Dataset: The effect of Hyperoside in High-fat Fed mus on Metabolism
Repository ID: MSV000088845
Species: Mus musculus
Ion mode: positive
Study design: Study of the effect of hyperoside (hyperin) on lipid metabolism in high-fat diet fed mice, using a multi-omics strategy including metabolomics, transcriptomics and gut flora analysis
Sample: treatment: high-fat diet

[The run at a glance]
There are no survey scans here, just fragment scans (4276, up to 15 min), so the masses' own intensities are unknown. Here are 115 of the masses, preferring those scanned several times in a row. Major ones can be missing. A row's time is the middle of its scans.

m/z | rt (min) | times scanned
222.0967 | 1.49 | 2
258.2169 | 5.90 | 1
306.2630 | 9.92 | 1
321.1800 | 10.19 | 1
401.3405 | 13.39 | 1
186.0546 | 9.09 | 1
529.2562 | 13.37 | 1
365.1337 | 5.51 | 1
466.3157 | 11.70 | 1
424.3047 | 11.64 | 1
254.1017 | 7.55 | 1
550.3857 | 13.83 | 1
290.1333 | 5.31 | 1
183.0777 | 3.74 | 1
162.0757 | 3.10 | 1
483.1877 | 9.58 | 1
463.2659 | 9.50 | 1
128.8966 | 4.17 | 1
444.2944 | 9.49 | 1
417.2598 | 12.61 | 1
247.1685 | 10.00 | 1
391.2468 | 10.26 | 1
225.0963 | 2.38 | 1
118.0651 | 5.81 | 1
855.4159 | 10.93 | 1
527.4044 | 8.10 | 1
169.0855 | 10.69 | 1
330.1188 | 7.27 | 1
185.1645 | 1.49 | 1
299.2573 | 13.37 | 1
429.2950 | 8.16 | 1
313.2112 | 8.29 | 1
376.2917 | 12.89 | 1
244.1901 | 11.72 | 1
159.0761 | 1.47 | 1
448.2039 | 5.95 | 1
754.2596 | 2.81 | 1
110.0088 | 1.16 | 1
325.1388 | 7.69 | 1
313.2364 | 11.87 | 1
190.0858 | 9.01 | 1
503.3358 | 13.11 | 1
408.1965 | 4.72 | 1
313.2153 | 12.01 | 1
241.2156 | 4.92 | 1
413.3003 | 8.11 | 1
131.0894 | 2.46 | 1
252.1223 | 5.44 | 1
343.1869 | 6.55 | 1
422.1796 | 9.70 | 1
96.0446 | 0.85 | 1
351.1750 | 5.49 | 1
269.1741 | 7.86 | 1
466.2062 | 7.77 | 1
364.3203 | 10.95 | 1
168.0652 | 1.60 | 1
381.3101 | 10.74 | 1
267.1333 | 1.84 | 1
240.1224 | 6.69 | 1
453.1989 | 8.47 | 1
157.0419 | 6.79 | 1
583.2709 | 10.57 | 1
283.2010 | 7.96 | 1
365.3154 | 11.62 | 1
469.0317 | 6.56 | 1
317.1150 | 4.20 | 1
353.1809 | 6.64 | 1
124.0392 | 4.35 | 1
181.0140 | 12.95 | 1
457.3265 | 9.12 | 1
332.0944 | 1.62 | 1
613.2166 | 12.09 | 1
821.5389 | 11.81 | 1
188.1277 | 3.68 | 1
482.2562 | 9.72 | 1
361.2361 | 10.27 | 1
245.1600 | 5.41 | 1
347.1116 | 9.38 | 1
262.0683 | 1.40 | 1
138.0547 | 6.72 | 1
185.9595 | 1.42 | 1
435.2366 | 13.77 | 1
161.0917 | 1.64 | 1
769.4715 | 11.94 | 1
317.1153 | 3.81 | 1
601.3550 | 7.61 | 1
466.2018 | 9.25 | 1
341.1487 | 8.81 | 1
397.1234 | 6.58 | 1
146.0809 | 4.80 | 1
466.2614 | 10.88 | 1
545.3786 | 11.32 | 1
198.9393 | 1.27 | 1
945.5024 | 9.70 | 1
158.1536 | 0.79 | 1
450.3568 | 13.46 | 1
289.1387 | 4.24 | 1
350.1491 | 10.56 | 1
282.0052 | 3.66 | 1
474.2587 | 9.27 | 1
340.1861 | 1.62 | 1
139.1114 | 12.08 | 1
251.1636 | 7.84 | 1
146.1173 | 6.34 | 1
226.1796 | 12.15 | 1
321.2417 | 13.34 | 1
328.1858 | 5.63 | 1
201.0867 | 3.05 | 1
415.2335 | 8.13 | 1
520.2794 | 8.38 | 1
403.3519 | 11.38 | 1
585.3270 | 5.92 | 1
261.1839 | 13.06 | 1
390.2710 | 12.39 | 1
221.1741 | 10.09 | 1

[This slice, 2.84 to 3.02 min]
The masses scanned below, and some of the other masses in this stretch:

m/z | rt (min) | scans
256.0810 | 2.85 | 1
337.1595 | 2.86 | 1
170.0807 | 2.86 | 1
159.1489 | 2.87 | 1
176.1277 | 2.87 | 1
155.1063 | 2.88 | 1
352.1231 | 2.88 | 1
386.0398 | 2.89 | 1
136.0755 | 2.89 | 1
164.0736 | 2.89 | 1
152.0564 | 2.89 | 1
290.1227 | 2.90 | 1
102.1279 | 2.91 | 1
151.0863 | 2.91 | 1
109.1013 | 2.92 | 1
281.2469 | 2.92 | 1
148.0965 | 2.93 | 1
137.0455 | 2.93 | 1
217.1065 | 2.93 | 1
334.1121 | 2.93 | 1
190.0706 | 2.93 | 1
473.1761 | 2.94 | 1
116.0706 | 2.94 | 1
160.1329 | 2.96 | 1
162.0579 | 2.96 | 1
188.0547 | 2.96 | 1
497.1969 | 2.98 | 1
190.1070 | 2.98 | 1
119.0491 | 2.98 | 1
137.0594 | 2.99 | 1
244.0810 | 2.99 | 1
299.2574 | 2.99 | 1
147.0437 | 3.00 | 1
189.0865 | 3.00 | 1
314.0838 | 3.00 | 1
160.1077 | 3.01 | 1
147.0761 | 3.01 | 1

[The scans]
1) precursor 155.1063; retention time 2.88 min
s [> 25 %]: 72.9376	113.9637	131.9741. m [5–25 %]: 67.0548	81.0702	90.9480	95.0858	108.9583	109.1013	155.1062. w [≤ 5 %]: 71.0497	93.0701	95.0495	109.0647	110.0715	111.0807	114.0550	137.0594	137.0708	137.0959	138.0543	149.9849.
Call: C9H15O2+; most likely C9H14O2 as [M+H]+. No structure assigned. Much of the strong signal is not assigned to this ion.

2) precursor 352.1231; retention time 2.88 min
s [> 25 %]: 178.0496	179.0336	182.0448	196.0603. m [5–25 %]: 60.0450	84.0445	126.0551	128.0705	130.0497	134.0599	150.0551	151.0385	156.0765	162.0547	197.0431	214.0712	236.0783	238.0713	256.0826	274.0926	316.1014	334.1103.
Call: The ion is C13H22NO10+. Estimated probability 1.00. Class: Organooxygen compounds.
Annotated peaks:
  60.0450: C2H6NO+
  84.0445: C4H6NO+
  126.0551: C6H8NO2+
  128.0705: C6H10NO2+
  130.0497: C5H8NO3+
  134.0599: C8H8NO+
  150.0551: C8H8NO2+
  151.0385: C8H7O3+
  162.0547: C9H8NO2+
  178.0496: C9H8NO3+
  179.0336: C9H7O4+
  182.0448: C8H8NO4+
  214.0712: C9H12NO5+ (loss of C4H10O5)
  238.0713: C11H12NO5+
  274.0926: C11H16NO7+ (loss of C2H6O3)

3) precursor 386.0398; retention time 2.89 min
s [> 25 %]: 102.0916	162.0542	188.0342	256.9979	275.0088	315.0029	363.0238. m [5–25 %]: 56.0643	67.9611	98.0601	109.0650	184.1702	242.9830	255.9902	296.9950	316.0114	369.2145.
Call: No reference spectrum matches. No formula scored well. Mass differences fit C5H7NO3 to 256.9979. Small ions: 109.0650 C7H9O+, 102.0916 C5H12NO+, 98.0601 C5H8NO+.

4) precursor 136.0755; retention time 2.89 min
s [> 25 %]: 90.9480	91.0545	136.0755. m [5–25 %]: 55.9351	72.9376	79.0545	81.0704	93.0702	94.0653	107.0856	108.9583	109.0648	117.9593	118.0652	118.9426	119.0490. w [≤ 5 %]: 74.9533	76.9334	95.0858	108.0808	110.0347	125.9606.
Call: The ion is C8H10NO+. Estimated probability 1.00.
Annotated peaks:
  79.0545: C6H7+ (loss of C2H3NO)
  81.0704: C6H9+ (loss of C2HNO)
  91.0545: C7H7+ (loss of CH3NO)
  93.0702: C7H9+ (loss of HNCO)
  94.0653: C6H8N+ (loss of C2H2O)
  108.0808: C7H10N+ (loss of CO)
  109.0648: C7H9O+ (loss of HCN)
  118.0652: C8H8N+ (loss of H2O)
  119.0490: C8H7O+ (loss of NH3)
  136.0755: C8H10NO+ precursor

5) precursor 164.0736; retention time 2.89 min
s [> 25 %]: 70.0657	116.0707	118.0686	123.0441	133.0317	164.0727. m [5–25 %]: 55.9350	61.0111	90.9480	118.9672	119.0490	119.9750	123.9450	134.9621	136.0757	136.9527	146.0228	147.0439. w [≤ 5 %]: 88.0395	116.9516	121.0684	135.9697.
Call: The ion is C6H14NO2S+. Estimated probability 1.00. Class: Carboxylic acids and derivatives.
Annotated peaks:
  61.0111: C2H5S+ (loss of C4H9NO2)
  70.0657: C4H8N+ (loss of C2H6O2S)
  88.0395: C3H6NO2+ (loss of C3H8S)
  116.0707: C5H10NO2+ (loss of CH4S)
  118.0686: C5H12NS+ (loss of CH2O2)
  121.0684: C5H13OS+ (loss of HNCO)
  133.0317: C5H9O2S+ (loss of CH5N)
  164.0727: C6H14NO2S+ precursor

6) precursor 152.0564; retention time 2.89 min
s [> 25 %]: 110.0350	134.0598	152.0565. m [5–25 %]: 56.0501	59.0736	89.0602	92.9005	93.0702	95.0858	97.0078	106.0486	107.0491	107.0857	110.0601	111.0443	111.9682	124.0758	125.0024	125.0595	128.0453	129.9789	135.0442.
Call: The ion is C5H6N5O+.

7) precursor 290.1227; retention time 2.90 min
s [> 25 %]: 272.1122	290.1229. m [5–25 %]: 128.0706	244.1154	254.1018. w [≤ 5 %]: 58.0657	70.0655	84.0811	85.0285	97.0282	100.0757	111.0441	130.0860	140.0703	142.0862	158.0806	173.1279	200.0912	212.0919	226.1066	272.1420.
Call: The ion is C12H20NO7+. Estimated probability 0.99.
Annotated peaks:
  84.0811: C5H10N+
  128.0706: C6H10NO2+ (loss of C6H10O5)
  140.0703: C7H10NO2+ (loss of C5H10O5)
  142.0862: C7H12NO2+ (loss of C5H8O5)
  254.1018: C12H16NO5+ (loss of 2 H2O)
  272.1122: C12H18NO6+ (loss of H2O)
  290.1229: C12H20NO7+ precursor

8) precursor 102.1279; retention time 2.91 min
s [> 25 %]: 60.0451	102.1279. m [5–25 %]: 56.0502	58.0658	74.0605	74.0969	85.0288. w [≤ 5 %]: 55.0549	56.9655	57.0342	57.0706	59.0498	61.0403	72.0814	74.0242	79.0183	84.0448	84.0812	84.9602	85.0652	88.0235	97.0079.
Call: C6H16N+; most likely C6H15N as [M+H]+. No structure assigned.

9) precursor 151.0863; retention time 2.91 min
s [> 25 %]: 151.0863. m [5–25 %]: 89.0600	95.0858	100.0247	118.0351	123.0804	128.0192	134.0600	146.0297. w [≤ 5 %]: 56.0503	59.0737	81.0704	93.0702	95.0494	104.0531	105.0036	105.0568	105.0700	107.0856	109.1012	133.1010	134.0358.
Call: Best ion formula, uncertain: C8H11N2O+.

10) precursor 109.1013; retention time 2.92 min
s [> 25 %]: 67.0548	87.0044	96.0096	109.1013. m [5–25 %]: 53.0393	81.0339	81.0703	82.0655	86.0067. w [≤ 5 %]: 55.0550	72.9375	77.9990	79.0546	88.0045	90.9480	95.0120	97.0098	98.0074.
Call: The ion is C8H13+. Much of the strong signal is not assigned to this ion.

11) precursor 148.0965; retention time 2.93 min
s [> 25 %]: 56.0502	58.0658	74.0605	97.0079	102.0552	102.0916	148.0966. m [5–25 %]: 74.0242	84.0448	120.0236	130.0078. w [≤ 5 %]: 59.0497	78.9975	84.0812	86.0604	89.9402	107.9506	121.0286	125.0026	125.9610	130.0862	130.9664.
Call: The ion is C6H14NO3+. Estimated probability 1.00. Class: Carboxylic acids and derivatives.
Annotated peaks:
  56.0502: C3H6N+ (loss of C3H8O3)
  58.0658: C3H8N+ (loss of C3H6O3)
  74.0242: C2H4NO2+ (loss of C4H10O)
  74.0605: C3H8NO+ (loss of C3H6O2)
  84.0448: C4H6NO+
  102.0552: C4H8NO2+ (loss of C2H6O)
  102.0916: C5H12NO+ (loss of CH2O2)
  148.0966: C6H14NO3+ precursor

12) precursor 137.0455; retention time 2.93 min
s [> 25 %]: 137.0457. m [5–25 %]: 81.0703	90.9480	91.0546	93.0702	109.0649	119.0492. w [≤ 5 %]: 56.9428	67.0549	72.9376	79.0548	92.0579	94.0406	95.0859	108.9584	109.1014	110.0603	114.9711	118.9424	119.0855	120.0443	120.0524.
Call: Best ion formula, uncertain: C5H5N4O+. This spectrum alone may not be enough to confirm it.

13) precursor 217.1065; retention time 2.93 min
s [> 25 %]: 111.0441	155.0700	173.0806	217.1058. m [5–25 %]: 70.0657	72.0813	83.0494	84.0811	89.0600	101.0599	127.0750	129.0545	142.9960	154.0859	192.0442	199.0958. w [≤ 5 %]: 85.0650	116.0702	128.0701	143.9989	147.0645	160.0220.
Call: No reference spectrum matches. No formula scored well. Mass differences fit H2O to 199.0958. Small ions: 173.0806 C8H13O4+, 155.0700 C8H11O3+, 154.0859 C8H12NO2+, 129.0545 C6H9O3+, 127.0750 C7H11O2+, 111.0441 C6H7O2+, 101.0599 C5H9O2+, 89.0600 C4H9O2+, 84.0811 C5H10N+, 83.0494 C5H7O+.

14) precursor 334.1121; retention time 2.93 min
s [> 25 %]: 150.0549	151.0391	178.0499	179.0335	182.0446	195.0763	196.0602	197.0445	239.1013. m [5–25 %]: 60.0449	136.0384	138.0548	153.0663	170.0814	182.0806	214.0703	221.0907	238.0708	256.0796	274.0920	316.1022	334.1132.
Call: Best ion formula, uncertain: C13H20NO9+. Estimated probability 0.78.
Annotated peaks:
  60.0449: C2H6NO+
  136.0384: C7H6NO2+ (loss of C6H14O7)
  138.0548: C7H8NO2+ (loss of C6H12O7)
  150.0549: C8H8NO2+ (loss of C5H12O7)
  151.0391: C8H7O3+ (loss of C5H13NO6)
  170.0814: C8H12NO3+ (loss of C5H8O6)
  178.0499: C9H8NO3+
  179.0335: C9H7O4+
  182.0446: C8H8NO4+ (loss of C5H12O5)
  182.0806: C9H12NO3+ (loss of C4H8O6)
  196.0602: C9H10NO4+ (loss of C4H10O5)
  197.0445: C9H9O5+ (loss of C4H11NO4)
  214.0703: C9H12NO5+ (loss of C4H8O4)
  238.0708: C11H12NO5+
  274.0920: C11H16NO7+ (loss of C2H4O2)
  316.1022: C13H18NO8+ (loss of H2O)
  334.1132: C13H20NO9+ precursor

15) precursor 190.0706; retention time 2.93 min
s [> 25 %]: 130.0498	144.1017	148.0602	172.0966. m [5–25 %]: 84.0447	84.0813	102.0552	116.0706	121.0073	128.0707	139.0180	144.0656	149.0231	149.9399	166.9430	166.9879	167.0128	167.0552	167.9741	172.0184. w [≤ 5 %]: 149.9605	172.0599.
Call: C7H12NO5+; most likely C7H11NO5 as [M+H]+. No structure assigned. This spectrum alone may not be enough to confirm it. Estimated probability 0.70.
Candidates for C7H11NO5 [M+H]+, with the chance of each:
  N-acetyl-dl-glutamic acid, CC(=O)NC(CCC(=O)O)C(=O)O: 0.42
  something else: 0.58
Annotated peaks:
  84.0447: C4H6NO+ (loss of C3H6O4)
  84.0813: C5H10N+ (loss of C2H2O5)
  102.0552: C4H8NO2+ (loss of C3H4O3)
  116.0706: C5H10NO2+ (loss of C2H2O3)
  128.0707: C6H10NO2+ (loss of CH2O3)
  130.0498: C5H8NO3+ (loss of C2H4O2)
  144.0656: C6H10NO3+ (loss of CH2O2)
  148.0602: C5H10NO4+ (loss of C2H2O)
  172.0599: C7H10NO4+ (loss of H2O)

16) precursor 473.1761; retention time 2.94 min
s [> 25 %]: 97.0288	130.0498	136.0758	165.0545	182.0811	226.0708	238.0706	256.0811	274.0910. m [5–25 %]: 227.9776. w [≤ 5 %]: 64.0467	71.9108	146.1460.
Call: Best ion formula, uncertain: C20H29N2O11+. Estimated probability 0.78.
Annotated peaks:
  97.0288: C5H5O2+
  130.0498: C5H8NO3+
  136.0758: C8H10NO+
  165.0545: C9H9O3+
  182.0811: C9H12NO3+
  226.0708: C10H12NO5+
  238.0706: C11H12NO5+
  256.0811: C11H14NO6+

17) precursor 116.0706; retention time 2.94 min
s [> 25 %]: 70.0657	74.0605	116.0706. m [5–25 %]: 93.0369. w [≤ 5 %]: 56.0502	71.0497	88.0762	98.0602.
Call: The ion is C5H10NO2+. Possibly formed in the source. Estimated probability 1.00.
Annotated peaks:
  56.0502: C3H6N+ (loss of C2H4O2)
  70.0657: C4H8N+ (loss of CH2O2)
  74.0605: C3H8NO+ (loss of C2H2O)
  116.0706: C5H10NO2+ precursor

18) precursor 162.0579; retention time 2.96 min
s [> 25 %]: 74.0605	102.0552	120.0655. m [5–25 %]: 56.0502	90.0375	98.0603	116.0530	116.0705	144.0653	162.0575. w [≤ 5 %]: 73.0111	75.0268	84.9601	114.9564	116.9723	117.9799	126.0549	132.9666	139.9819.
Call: Best ion formula, uncertain: C6H12NO2S+. This spectrum alone may not be enough to confirm it. Estimated probability 0.80.
Candidates, with the chance of each:
  2-(1-hydroxyethylamino)-4-sulfanylbutanoic acid, CC(O)NC(CCS)C(=O)O as [M+H-H2O]+: 0.23
  2-methyl-1,3-thiazinane-4-carboxylic acid, CC1NC(C(=O)O)CCS1 as [M+H]+: 0.05
  2-(ethenylamino)-4-sulfanylbutanoic acid, C=CNC(CCS)C(=O)O as [M+H]+: 0.03
  something else: 0.69
Annotated peaks:
  56.0502: C3H6N+ (loss of C3H6O2S)
  74.0605: C3H8NO+ (loss of C3H4OS)
  75.0268: C3H7S+ (loss of C3H5NO2)
  90.0375: C3H8NS+ (loss of C3H4O2)
  98.0603: C5H8NO+ (loss of CH4OS)
  102.0552: C4H8NO2+ (loss of C2H4S)
  116.0530: C5H10NS+ (loss of CH2O2)
  116.0705: C5H10NO2+ (loss of CH2S)
  162.0575: C6H12NO2S+ precursor

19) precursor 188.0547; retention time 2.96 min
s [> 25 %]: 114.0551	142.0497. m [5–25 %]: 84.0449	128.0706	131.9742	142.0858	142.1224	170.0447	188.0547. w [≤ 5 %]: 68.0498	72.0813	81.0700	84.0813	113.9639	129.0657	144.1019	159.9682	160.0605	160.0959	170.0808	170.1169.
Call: The ion is C7H10NO5+. Estimated probability 0.99. Class: Carboxylic acids and derivatives.
Candidates for C7H9NO5 [M+H]+, with the chance of each:
  Macpca, O=C(O)CC(=O)NC1(C(=O)O)CC1: 0.22
  something else: 0.78
Annotated peaks:
  84.0449: C4H6NO+ (loss of C3H4O4)
  114.0551: C5H8NO2+ (loss of C2H2O3)
  142.0497: C6H8NO3+ (loss of CH2O2)
  170.0447: C7H8NO4+ (loss of H2O)
  188.0547: C7H10NO5+ precursor

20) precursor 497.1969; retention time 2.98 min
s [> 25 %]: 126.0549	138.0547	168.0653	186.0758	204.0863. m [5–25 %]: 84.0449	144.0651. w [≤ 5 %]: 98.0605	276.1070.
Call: (NAG)(NAM)-None, C19H32N2O13, [M+H]+, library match (level 2). SMILES CC(=O)NC1C(OC2C(CO)OC(O)C(NC(C)=O)C2OC(C)C(=O)O)OC(CO)C(O)C1O.
Annotated peaks:
  84.0449: C4H6NO+
  98.0605: C5H8NO+
  126.0549: C6H8NO2+
  138.0547: C7H8NO2+
  144.0651: C6H10NO3+
  168.0653: C8H10NO3+
  186.0758: C8H12NO4+
  204.0863: C8H14NO5+ HexNAc oxonium
  276.1070: C11H18NO7+ (*C1C(CO)OC(O)C(NC(C)=O)C1OC(C)C(=O)O)

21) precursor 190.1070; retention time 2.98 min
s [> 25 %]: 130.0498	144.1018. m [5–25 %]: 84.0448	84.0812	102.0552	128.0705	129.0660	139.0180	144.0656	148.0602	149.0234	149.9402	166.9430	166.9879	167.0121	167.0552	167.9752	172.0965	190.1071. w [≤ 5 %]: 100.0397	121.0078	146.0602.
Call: The ion is C8H16NO4+. Estimated probability 1.00. Class: Carboxylic acids and derivatives.
Annotated peaks:
  84.0448: C4H6NO+ (loss of C4H10O3)
  84.0812: C5H10N+ (loss of C3H6O4)
  102.0552: C4H8NO2+ (loss of C4H8O2)
  128.0705: C6H10NO2+ (loss of C2H6O2)
  130.0498: C5H8NO3+ (loss of C3H8O)
  144.0656: C6H10NO3+ (loss of C2H6O)
  144.1018: C7H14NO2+ (loss of CH2O2)
  148.0602: C5H10NO4+ (loss of C3H6)
  172.0965: C8H14NO3+ (loss of H2O)
  190.1071: C8H16NO4+ precursor

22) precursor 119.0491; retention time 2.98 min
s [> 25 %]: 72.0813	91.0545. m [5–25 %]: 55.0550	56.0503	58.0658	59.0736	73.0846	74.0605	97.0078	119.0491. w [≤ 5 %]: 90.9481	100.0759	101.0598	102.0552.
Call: Best ion formula, uncertain: C8H7O+. This spectrum alone may not be enough to confirm it.

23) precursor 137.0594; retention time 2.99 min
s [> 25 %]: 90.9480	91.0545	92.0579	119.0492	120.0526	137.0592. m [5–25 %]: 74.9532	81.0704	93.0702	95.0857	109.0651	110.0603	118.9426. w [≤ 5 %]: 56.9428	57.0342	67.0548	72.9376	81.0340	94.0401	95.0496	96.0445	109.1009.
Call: C8H9O2+; most likely C8H8O2 as [M+H]+. No structure assigned. Estimated probability 0.72.
Candidates for C8H8O2 [M+H]+, with the chance of each:
  Phenylacetic acid, O=C(O)Cc1ccccc1: 0.15
  7,7a-dihydro-4H-1-benzofuran-2-one, O=C1C=C2CC=CCC2O1: 0.06
  4-ethylcyclohexa-3,5-diene-1,2-dione, CCC1=CC(=O)C(=O)C=C1: 0.05
  something else: 0.74
Annotated peaks:
  67.0548: C5H7+ (loss of C3H2O2)
  81.0704: C6H9+ (loss of C2O2)
  91.0545: C7H7+ (loss of CH2O2)
  93.0702: C7H9+ (loss of CO2)
  109.0651: C7H9O+ (loss of CO)
  119.0492: C8H7O+ (loss of H2O)
  137.0592: C8H9O2+ precursor

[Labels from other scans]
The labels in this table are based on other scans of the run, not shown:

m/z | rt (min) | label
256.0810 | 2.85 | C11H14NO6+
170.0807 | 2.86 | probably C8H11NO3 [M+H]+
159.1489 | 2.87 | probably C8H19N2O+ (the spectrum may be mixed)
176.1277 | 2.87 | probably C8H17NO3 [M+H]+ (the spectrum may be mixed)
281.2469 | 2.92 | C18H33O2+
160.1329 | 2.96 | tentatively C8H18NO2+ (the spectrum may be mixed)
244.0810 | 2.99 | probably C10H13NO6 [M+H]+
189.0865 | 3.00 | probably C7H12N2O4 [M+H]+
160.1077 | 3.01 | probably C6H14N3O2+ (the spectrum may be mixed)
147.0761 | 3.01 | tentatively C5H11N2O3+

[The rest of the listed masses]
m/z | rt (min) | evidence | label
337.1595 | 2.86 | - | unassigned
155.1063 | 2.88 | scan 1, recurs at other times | probably C9H14O2 [M+H]+ (the spectrum may be mixed) (perhaps background, or a peak's tail)
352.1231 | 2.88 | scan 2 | C13H22NO10+
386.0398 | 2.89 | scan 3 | unassigned
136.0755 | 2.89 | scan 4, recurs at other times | C8H10NO+ (perhaps background, or a peak's tail)
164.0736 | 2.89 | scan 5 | C6H14NO2S+
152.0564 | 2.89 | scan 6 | probably C5H6N5O+
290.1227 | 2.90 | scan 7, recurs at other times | C12H20NO7+ (perhaps background, or a peak's tail)
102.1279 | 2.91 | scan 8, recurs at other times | probably C6H15N [M+H]+ (perhaps background, or a peak's tail)
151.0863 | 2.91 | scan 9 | tentatively C8H11N2O+
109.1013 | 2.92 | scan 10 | probably C8H13+ (the spectrum may be mixed)
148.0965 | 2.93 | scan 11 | C6H14NO3+
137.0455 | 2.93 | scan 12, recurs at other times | tentatively C5H5N4O+ (perhaps background, or a peak's tail)
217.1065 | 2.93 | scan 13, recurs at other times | unassigned (perhaps background, or a peak's tail)
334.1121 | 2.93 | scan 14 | tentatively C13H20NO9+
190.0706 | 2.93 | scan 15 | probably C7H11NO5 [M+H]+
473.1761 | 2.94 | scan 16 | tentatively C20H29N2O11+
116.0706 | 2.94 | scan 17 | C5H10NO2+
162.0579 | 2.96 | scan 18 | tentatively C6H12NO2S+
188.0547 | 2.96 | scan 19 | C7H10NO5+
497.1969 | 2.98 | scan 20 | putatively (NAG)(NAM)-None, C19H32N2O13 [M+H]+
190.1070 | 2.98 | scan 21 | C8H16NO4+
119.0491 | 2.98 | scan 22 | tentatively C8H7O+
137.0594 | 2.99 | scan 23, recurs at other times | probably C8H8O2 [M+H]+ (perhaps background, or a peak's tail)
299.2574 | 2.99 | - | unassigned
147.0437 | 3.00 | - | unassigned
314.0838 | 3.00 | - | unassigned